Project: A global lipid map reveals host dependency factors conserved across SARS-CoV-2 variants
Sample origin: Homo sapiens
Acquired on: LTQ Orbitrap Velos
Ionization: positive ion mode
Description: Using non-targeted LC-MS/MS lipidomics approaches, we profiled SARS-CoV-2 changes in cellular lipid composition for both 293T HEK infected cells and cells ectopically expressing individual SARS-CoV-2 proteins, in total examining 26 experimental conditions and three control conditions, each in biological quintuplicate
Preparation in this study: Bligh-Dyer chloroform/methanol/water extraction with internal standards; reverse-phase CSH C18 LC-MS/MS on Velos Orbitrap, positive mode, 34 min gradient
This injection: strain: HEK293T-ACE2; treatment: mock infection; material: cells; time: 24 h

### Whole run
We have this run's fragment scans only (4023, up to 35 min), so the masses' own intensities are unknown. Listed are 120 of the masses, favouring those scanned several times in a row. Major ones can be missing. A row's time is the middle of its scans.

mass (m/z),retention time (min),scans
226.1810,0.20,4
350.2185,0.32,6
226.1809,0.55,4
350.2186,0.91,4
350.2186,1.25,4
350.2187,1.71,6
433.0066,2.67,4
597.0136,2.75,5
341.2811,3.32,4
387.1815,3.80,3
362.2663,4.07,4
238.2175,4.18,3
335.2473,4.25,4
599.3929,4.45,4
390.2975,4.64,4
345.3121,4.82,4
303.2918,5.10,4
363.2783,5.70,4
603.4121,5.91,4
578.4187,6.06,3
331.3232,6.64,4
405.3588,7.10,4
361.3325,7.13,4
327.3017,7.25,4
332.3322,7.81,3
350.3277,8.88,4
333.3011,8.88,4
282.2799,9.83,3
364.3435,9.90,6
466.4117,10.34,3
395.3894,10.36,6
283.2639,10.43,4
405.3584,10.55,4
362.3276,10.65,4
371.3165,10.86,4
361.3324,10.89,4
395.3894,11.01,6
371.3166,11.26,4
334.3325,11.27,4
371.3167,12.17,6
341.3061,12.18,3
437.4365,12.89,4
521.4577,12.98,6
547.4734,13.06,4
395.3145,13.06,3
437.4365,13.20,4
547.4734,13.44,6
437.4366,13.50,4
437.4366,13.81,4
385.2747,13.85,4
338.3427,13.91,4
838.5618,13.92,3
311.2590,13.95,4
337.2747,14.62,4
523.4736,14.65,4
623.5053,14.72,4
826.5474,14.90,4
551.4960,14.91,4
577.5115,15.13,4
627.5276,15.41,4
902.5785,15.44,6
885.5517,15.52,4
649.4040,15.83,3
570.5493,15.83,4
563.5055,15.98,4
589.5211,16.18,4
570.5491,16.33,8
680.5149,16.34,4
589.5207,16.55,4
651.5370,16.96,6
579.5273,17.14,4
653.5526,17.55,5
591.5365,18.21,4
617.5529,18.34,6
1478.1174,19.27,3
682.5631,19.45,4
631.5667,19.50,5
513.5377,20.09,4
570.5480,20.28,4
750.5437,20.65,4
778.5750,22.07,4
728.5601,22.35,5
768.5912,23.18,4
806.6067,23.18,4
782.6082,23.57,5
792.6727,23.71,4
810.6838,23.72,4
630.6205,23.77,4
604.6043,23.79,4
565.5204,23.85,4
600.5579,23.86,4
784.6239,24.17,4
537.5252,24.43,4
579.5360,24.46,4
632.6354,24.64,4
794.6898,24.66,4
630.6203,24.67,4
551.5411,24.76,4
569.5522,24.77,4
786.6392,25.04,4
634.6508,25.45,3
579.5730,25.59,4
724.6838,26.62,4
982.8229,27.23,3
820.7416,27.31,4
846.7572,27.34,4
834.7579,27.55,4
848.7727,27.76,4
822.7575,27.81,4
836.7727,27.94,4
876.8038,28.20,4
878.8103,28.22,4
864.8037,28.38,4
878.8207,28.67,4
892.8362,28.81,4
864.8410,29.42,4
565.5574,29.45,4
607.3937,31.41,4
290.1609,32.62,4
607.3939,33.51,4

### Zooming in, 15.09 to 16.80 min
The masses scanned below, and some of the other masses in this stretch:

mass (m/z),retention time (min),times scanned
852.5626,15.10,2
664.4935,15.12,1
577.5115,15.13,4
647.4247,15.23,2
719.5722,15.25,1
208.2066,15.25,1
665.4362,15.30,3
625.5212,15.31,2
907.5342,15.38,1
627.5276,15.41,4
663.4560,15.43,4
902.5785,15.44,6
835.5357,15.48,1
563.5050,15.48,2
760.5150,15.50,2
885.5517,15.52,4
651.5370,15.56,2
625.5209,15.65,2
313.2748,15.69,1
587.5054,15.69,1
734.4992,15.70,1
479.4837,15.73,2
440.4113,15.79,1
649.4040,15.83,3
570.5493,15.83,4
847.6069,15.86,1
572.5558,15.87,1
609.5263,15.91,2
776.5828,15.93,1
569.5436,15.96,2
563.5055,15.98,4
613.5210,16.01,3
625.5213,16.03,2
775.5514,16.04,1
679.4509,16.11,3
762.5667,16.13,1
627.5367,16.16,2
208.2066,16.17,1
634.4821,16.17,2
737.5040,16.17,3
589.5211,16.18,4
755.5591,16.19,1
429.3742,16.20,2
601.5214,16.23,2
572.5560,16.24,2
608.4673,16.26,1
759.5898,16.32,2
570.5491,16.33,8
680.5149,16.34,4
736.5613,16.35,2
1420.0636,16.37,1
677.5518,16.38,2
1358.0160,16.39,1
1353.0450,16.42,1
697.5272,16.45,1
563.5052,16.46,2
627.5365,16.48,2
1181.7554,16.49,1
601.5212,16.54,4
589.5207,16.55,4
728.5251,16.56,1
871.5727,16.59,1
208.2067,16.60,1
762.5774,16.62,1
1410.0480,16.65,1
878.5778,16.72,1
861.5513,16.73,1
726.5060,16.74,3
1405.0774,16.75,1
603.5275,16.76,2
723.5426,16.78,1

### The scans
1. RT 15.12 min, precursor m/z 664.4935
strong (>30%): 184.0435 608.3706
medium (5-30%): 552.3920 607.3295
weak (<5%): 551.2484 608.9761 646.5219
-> Ion formula probably C35H71NO8P+.

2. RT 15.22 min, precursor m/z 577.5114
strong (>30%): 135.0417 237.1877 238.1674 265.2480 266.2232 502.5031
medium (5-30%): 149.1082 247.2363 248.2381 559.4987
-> Formula: undetermined. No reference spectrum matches.

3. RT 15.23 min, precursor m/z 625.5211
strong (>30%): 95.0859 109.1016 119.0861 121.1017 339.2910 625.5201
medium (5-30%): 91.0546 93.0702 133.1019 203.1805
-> Likely formula C41H70O5 ([M+H-H2O]+, ion C41H69O4+). Confidence 0.98.
Assigned peaks: 91.0546 C7H7+; 93.0702 C7H9+; 95.0859 C7H11+; 109.1016 C8H13+; 119.0861 C9H11+; 121.1017 C9H13+; 133.1019 C10H13+; 203.1805 C15H23+; 339.2910 C21H39O3+; 625.5201 C41H69O4+ precursor

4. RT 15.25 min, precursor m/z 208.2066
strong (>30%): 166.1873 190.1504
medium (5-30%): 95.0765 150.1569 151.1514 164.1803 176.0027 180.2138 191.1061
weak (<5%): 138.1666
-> Ion formula probably C14H26N+. Much of the strong signal is not assigned to this ion.

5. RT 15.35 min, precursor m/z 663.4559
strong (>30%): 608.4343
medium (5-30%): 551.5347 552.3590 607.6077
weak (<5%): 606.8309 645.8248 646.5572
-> Likely Tris(2,4-di-tert-butylphenyl)phosphate, CC(C)(C)c1ccc(OP(=O)(Oc2ccc(C(C)(C)C)cc2C(C)(C)C)Oc2ccc(C(C)(C)C)cc2C(C)(C)C)c(C(C)(C)C)c1 (C42H63O4P, [M+H]+). A better scan would help confirm this. Confidence 0.77.
Assigned peaks: 608.4343 C39H61O3P+•
Ranked candidates for C42H63O4P [M+H]+: Tris(2,4-di-tert-butylphenyl)phosphate, CC(C)(C)c1ccc(OP(=O)(Oc2ccc(C(C)(C)C)cc2C(C)(C)C)Oc2ccc(C(C)(C)C)cc2C(C)(C)C)c(C(C)(C)C)c1: 77%; not listed: 23%

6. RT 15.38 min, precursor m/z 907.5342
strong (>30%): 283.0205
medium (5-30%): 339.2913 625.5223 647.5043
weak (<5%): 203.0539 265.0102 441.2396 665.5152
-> Likely formula C47H81O13P ([M+Na]+, ion C47H81NaO13P+). Confidence 0.98. Class: Glycerophospholipids.
Assigned peaks: 283.0205 C6H13NaO9P+; 339.2913 C21H39O3+

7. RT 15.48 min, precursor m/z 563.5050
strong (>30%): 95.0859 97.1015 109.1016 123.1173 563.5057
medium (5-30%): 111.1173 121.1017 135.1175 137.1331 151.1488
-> Likely formula C36H68O5 ([M+H-H2O]+, ion C36H67O4+). Confidence 0.88.
Assigned peaks: 95.0859 C7H11+; 97.1015 C7H13+; 109.1016 C8H13+; 111.1173 C8H15+; 121.1017 C9H13+; 123.1173 C9H15+; 135.1175 C10H15+; 137.1331 C10H17+; 151.1488 C11H19+; 563.5057 C36H67O4+ precursor

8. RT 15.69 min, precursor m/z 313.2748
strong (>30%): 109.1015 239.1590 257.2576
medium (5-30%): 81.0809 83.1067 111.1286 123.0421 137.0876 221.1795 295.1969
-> Ion formula probably C19H37O3+. Much of the strong signal is not assigned to this ion.

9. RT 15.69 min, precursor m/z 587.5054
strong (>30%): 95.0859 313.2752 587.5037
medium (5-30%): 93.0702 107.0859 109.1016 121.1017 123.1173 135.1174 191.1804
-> Ion formula probably C38H67O4+.
Assigned peaks: 93.0702 C7H9+; 95.0859 C7H11+; 107.0859 C8H11+; 109.1016 C8H13+; 121.1017 C9H13+; 123.1173 C9H15+; 135.1174 C10H15+; 191.1804 C14H23+; 313.2752 C19H37O3+; 587.5037 C38H67O4+ precursor

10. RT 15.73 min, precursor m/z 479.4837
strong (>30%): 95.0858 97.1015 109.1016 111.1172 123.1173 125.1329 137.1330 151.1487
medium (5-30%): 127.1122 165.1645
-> Tentative formulas, best first: C32H63O2+, score 0.76. Under C32H63O2+: assigned product ions: 165.1645 C12H21+, 151.1487 C11H19+, 137.1330 C10H17+, 127.1122 C8H15O+, 125.1329 C9H17+, 123.1173 C9H15+, 111.1172 C8H15+, 109.1016 C8H13+, 97.1015 C7H13+, 95.0858 C7H11+. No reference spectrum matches.

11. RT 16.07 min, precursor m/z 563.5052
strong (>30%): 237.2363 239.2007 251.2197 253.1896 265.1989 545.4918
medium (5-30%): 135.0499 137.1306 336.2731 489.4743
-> Ion formula probably C36H67O4+. Much of the strong signal is not assigned to this ion.

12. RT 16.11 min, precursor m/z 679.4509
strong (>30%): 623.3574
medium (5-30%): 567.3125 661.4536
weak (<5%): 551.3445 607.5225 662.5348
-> Ion formula probably C42H64O5P+. A better scan would help confirm this. Much of the strong signal is not assigned to this ion.

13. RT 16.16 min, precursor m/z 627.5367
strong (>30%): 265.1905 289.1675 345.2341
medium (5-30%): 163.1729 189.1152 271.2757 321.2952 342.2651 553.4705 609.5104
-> Composition C41H71O4+; not identified further. A better scan would help confirm this. Much of the strong signal is not assigned to this ion.

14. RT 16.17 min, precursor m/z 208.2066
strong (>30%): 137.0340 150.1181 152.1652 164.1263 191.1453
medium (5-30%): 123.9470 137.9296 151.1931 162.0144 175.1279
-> Ion formula probably C14H26N+. A better scan would help confirm this. Much of the strong signal is not assigned to this ion.

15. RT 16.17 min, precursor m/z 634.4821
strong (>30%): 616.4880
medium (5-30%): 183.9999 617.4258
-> Ion formula probably C34H69NO7P+. Much of the strong signal is not assigned to this ion.

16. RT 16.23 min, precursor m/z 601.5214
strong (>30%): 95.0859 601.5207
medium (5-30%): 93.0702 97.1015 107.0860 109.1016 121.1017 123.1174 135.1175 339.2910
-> Likely formula C39H70O5 ([M+H-H2O]+, ion C39H69O4+). Confidence 0.82.
Assigned peaks: 93.0702 C7H9+; 95.0859 C7H11+; 97.1015 C7H13+; 107.0860 C8H11+; 109.1016 C8H13+; 121.1017 C9H13+; 123.1174 C9H15+; 135.1175 C10H15+; 339.2910 C21H39O3+; 601.5207 C39H69O4+ precursor

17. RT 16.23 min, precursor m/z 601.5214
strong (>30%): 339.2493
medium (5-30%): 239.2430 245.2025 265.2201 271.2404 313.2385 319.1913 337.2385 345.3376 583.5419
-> Ion formula probably C39H69O4+. A better scan would help confirm this. Much of the strong signal is not assigned to this ion.

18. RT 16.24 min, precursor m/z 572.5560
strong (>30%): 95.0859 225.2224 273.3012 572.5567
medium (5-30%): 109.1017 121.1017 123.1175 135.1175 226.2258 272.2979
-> Low-mass fragments fit 135.1175 C10H15+, 123.1175 C9H15+, 121.1017 C9H13+, 109.1017 C8H13+, 95.0859 C7H11+. Formula: undetermined. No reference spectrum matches.

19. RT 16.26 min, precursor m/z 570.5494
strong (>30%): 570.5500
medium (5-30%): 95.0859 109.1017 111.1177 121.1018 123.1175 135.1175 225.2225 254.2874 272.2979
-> Low-mass fragments fit 135.1175 C10H15+, 123.1175 C9H15+, 121.1018 C9H13+, 111.1177 C8H15+, 109.1017 C8H13+, 95.0859 C7H11+. Formula: undetermined. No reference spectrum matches.

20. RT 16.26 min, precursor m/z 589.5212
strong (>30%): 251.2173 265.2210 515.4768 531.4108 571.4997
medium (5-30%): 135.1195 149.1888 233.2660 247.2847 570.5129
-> Composition C38H69O4+; not identified further. A better scan would help confirm this. Much of the strong signal is not assigned to this ion.

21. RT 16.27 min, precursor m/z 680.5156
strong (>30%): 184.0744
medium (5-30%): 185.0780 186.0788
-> Ion formula probably C36H73NO8P+. The selected precursor is its M+2 isotope peak. Confidence 0.55.

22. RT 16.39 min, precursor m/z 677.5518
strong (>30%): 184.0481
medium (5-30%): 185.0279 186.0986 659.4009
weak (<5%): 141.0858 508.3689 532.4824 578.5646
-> Ion formula probably C45H73O4+. A better scan would help confirm this. Much of the strong signal is not assigned to this ion.

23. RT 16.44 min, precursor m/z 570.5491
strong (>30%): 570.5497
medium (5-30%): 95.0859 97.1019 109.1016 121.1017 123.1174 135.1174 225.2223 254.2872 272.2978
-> Ion formula probably C35H72NO4+. A better scan would help confirm this. Confidence 0.69.
Assigned peaks: 95.0859 C7H11+; 97.1019 C7H13+; 109.1016 C8H13+; 121.1017 C9H13+; 123.1174 C9H15+; 135.1174 C10H15+; 225.2223 C15H29O+; 570.5497 C35H72NO4+ precursor

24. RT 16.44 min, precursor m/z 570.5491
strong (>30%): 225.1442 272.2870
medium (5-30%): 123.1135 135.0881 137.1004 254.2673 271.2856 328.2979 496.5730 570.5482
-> Ion formula probably C35H72NO4+. A better scan would help confirm this. Much of the strong signal is not assigned to this ion.

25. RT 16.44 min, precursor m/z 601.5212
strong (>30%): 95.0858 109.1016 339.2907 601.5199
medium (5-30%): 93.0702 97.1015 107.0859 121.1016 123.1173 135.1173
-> Likely formula C39H70O5 ([M+H-H2O]+, ion C39H69O4+). Confidence 0.82.
Assigned peaks: 93.0702 C7H9+; 95.0858 C7H11+; 97.1015 C7H13+; 107.0859 C8H11+; 109.1016 C8H13+; 121.1016 C9H13+; 123.1173 C9H15+; 135.1173 C10H15+; 339.2907 C21H39O3+; 601.5199 C39H69O4+ precursor

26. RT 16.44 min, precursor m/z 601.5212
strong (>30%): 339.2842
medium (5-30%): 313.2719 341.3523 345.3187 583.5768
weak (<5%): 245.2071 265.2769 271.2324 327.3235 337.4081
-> Ion formula probably C39H69O4+. Much of the strong signal is not assigned to this ion.

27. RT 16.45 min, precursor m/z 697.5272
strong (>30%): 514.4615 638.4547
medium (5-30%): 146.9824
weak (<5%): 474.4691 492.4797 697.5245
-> [M+Na]+ of SM 32:1;O2, C37H75N2O6P. Confidence 0.97.
Assigned peaks: 146.9824 C2H5NaO4P+; 638.4547 C34H66NNaO6P+ (loss of C3H9N); 697.5245 C37H75N2NaO6P+ precursor

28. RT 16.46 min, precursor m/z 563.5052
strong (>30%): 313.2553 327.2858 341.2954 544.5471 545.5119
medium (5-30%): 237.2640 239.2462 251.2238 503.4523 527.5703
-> Composition C36H67O4+; not identified further. A better scan would help confirm this. Much of the strong signal is not assigned to this ion.

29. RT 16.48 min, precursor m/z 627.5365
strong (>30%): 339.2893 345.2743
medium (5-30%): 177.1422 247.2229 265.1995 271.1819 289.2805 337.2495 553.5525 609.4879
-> Likely formula C41H72O5 ([M+H-H2O]+, ion C41H71O4+). A better scan would help confirm this. Confidence 0.92.
Assigned peaks: 339.2893 C21H39O3+

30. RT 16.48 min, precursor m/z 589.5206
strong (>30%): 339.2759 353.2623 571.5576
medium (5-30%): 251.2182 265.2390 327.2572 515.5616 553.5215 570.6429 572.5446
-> Composition C38H69O4+; not identified further. A better scan would help confirm this. Much of the strong signal is not assigned to this ion.

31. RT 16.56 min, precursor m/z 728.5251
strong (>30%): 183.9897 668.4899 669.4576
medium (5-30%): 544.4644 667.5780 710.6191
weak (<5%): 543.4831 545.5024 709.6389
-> Ion formula probably C38H76NNaO8P+. A better scan would help confirm this. Much of the strong signal is not assigned to this ion.

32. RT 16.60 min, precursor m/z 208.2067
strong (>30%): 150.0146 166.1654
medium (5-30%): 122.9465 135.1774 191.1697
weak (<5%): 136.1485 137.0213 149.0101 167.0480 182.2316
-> Ion formula probably C14H26N+. A better scan would help confirm this. Much of the strong signal is not assigned to this ion.

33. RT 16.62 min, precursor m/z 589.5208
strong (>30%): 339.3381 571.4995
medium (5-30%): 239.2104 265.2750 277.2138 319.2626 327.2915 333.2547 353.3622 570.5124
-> Ion formula probably C38H69O4+. Much of the strong signal is not assigned to this ion.

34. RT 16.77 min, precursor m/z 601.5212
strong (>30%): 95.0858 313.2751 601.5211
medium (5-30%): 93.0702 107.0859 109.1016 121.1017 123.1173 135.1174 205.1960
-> Ion formula probably C39H69O4+.
Assigned peaks: 93.0702 C7H9+; 95.0858 C7H11+; 107.0859 C8H11+; 109.1016 C8H13+; 121.1017 C9H13+; 123.1173 C9H15+; 135.1174 C10H15+; 205.1960 C15H25+; 313.2751 C19H37O3+; 601.5211 C39H69O4+ precursor

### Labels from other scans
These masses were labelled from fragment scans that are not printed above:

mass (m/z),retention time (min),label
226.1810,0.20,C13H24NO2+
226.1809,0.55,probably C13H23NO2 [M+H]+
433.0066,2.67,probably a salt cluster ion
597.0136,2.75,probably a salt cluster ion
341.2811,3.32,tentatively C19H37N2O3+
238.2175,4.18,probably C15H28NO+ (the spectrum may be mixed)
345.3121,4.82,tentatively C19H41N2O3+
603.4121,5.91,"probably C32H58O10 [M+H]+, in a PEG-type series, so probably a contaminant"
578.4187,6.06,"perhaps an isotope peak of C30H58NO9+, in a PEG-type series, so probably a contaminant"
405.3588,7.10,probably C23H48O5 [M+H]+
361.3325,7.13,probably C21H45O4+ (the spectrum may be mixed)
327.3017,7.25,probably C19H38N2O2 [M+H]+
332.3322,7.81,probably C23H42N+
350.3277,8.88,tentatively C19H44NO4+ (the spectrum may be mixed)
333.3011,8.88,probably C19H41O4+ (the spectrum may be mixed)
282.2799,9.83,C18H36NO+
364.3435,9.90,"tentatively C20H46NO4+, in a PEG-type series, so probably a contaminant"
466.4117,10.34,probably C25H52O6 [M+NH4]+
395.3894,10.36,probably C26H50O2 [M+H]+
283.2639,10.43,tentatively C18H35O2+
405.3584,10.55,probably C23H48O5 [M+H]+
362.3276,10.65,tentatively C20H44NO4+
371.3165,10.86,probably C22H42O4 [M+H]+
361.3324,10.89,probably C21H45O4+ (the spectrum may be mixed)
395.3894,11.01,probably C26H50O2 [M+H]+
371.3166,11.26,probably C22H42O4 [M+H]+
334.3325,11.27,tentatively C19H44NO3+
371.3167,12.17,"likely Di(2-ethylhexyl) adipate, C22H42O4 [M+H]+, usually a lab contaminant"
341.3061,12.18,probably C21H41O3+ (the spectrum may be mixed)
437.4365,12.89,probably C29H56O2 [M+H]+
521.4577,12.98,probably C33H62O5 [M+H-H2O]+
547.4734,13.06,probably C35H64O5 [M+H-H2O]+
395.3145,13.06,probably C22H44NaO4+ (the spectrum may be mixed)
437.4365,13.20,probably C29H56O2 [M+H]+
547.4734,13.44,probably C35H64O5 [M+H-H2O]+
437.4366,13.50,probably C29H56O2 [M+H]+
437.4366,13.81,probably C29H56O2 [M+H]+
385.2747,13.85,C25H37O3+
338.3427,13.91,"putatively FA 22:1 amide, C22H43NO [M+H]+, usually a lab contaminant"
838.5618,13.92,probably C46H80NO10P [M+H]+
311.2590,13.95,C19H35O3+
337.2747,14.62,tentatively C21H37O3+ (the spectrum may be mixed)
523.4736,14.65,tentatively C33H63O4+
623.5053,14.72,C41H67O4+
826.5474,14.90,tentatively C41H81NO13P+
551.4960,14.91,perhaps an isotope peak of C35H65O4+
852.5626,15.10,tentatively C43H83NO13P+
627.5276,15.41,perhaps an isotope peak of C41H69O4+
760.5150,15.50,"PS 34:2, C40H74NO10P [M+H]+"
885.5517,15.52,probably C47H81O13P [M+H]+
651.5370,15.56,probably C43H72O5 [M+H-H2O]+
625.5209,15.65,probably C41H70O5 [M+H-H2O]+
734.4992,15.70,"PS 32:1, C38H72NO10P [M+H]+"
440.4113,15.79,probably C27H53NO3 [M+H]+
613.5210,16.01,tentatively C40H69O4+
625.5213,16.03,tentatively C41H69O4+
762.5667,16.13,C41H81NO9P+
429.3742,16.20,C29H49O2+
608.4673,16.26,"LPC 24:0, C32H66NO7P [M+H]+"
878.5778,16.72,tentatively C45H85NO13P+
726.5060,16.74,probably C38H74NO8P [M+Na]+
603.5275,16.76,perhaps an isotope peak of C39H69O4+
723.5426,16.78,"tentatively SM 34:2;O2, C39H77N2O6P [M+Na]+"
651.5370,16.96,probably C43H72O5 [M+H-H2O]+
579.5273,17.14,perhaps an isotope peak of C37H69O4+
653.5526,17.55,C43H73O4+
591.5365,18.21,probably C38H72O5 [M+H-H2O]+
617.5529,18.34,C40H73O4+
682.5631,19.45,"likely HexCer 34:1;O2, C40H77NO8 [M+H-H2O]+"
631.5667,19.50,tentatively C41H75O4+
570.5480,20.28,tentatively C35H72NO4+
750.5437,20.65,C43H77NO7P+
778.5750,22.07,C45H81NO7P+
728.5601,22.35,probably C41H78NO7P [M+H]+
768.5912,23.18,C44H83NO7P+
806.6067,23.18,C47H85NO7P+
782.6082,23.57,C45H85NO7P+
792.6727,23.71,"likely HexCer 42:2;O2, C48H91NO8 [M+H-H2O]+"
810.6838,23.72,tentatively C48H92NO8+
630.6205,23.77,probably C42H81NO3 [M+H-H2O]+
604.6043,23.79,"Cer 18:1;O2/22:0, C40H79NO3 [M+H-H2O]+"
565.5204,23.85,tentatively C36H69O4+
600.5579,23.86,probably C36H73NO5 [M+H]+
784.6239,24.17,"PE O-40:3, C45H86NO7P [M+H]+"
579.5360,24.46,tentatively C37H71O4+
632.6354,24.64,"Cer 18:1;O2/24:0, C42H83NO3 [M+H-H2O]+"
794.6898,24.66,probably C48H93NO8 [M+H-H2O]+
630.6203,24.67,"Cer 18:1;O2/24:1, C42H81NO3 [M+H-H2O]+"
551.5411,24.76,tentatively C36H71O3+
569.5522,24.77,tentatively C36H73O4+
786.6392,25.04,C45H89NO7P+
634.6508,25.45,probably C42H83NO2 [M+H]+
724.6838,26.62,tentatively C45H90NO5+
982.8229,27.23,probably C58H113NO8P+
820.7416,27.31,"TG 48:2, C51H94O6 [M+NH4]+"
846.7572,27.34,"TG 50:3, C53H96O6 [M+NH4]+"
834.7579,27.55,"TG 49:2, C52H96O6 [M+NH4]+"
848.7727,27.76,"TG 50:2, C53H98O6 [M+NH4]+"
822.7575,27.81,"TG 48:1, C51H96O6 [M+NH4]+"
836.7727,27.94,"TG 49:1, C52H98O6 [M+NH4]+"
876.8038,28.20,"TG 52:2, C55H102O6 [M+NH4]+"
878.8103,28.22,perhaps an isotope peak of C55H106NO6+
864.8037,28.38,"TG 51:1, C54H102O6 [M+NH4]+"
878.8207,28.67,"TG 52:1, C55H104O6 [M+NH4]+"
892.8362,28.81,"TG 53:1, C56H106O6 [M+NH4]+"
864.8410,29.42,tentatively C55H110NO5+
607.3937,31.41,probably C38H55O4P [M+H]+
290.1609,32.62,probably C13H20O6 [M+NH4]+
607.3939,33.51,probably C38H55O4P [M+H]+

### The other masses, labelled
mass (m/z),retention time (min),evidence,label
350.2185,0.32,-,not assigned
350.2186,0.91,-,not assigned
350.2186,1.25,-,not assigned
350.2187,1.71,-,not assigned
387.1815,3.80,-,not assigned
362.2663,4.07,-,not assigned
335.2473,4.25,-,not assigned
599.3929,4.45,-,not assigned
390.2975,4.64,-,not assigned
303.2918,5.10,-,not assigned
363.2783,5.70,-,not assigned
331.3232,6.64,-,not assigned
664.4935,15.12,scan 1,tentatively C35H71NO8P+
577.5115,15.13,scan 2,not assigned
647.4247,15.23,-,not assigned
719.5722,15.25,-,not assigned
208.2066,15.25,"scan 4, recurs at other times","tentatively C14H26N+ (the spectrum may be mixed) (perhaps background, or a peak's tail)"
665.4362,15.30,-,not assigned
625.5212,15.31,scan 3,probably C41H70O5 [M+H-H2O]+
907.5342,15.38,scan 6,probably C47H81O13P [M+Na]+
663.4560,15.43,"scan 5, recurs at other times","likely Tris(2,4-di-tert-butylphenyl)phosphate, C42H63O4P [M+H]+, usually a lab contaminant (perhaps background, or a peak's tail)"
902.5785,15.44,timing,probably [M+NH4]+ of the molecule that gives 907.5342 (C47H81O13P)
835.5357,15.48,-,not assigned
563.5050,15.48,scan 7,probably C36H68O5 [M+H-H2O]+
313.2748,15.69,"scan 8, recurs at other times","tentatively C19H37O3+ (the spectrum may be mixed) (perhaps background, or a peak's tail)"
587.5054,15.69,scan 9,tentatively C38H67O4+
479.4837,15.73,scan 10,not assigned
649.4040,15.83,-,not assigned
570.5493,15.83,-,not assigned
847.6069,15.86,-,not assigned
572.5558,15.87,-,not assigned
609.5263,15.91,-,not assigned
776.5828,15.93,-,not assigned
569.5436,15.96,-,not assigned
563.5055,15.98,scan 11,tentatively C36H67O4+ (the spectrum may be mixed)
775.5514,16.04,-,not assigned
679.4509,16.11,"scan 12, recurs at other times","tentatively C42H64O5P+ (the spectrum may be mixed) (perhaps background, or a peak's tail)"
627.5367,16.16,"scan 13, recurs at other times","probably C41H71O4+ (the spectrum may be mixed) (perhaps background, or a peak's tail)"
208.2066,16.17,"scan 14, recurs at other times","tentatively C14H26N+ (the spectrum may be mixed) (perhaps background, or a peak's tail)"
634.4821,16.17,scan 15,tentatively C34H69NO7P+ (the spectrum may be mixed)
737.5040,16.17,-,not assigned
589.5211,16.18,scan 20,probably C38H69O4+ (the spectrum may be mixed)
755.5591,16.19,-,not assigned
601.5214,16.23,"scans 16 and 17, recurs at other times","probably C39H70O5 [M+H-H2O]+ (perhaps background, or a peak's tail)"
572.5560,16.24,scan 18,not assigned
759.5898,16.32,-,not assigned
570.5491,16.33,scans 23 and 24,tentatively C35H72NO4+
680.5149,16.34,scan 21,perhaps an isotope peak of C36H73NO8P+
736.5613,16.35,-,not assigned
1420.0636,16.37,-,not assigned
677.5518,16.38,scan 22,tentatively C45H73O4+ (the spectrum may be mixed)
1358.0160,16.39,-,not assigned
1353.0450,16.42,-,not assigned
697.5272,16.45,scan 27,"SM 32:1;O2, C37H75N2O6P [M+Na]+"
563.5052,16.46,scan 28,probably C36H67O4+ (the spectrum may be mixed)
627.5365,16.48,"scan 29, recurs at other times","probably C41H72O5 [M+H-H2O]+ (perhaps background, or a peak's tail)"
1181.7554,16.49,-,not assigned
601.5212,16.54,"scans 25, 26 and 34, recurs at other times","probably C39H70O5 [M+H-H2O]+ (perhaps background, or a peak's tail)"
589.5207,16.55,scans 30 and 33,probably C38H69O4+ (the spectrum may be mixed)
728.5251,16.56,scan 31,tentatively C38H76NNaO8P+ (the spectrum may be mixed)
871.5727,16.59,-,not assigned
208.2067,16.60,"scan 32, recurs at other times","tentatively C14H26N+ (the spectrum may be mixed) (perhaps background, or a peak's tail)"
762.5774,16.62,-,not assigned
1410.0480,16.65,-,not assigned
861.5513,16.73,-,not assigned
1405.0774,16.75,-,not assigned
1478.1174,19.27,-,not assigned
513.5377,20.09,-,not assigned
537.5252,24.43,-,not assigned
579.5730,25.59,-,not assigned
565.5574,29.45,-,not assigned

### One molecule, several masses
- At 15.38 min, 2 masses probably come from one molecule, C47H81O13P: 907.5342 [M+Na]+ and 902.5785 [M+NH4]+.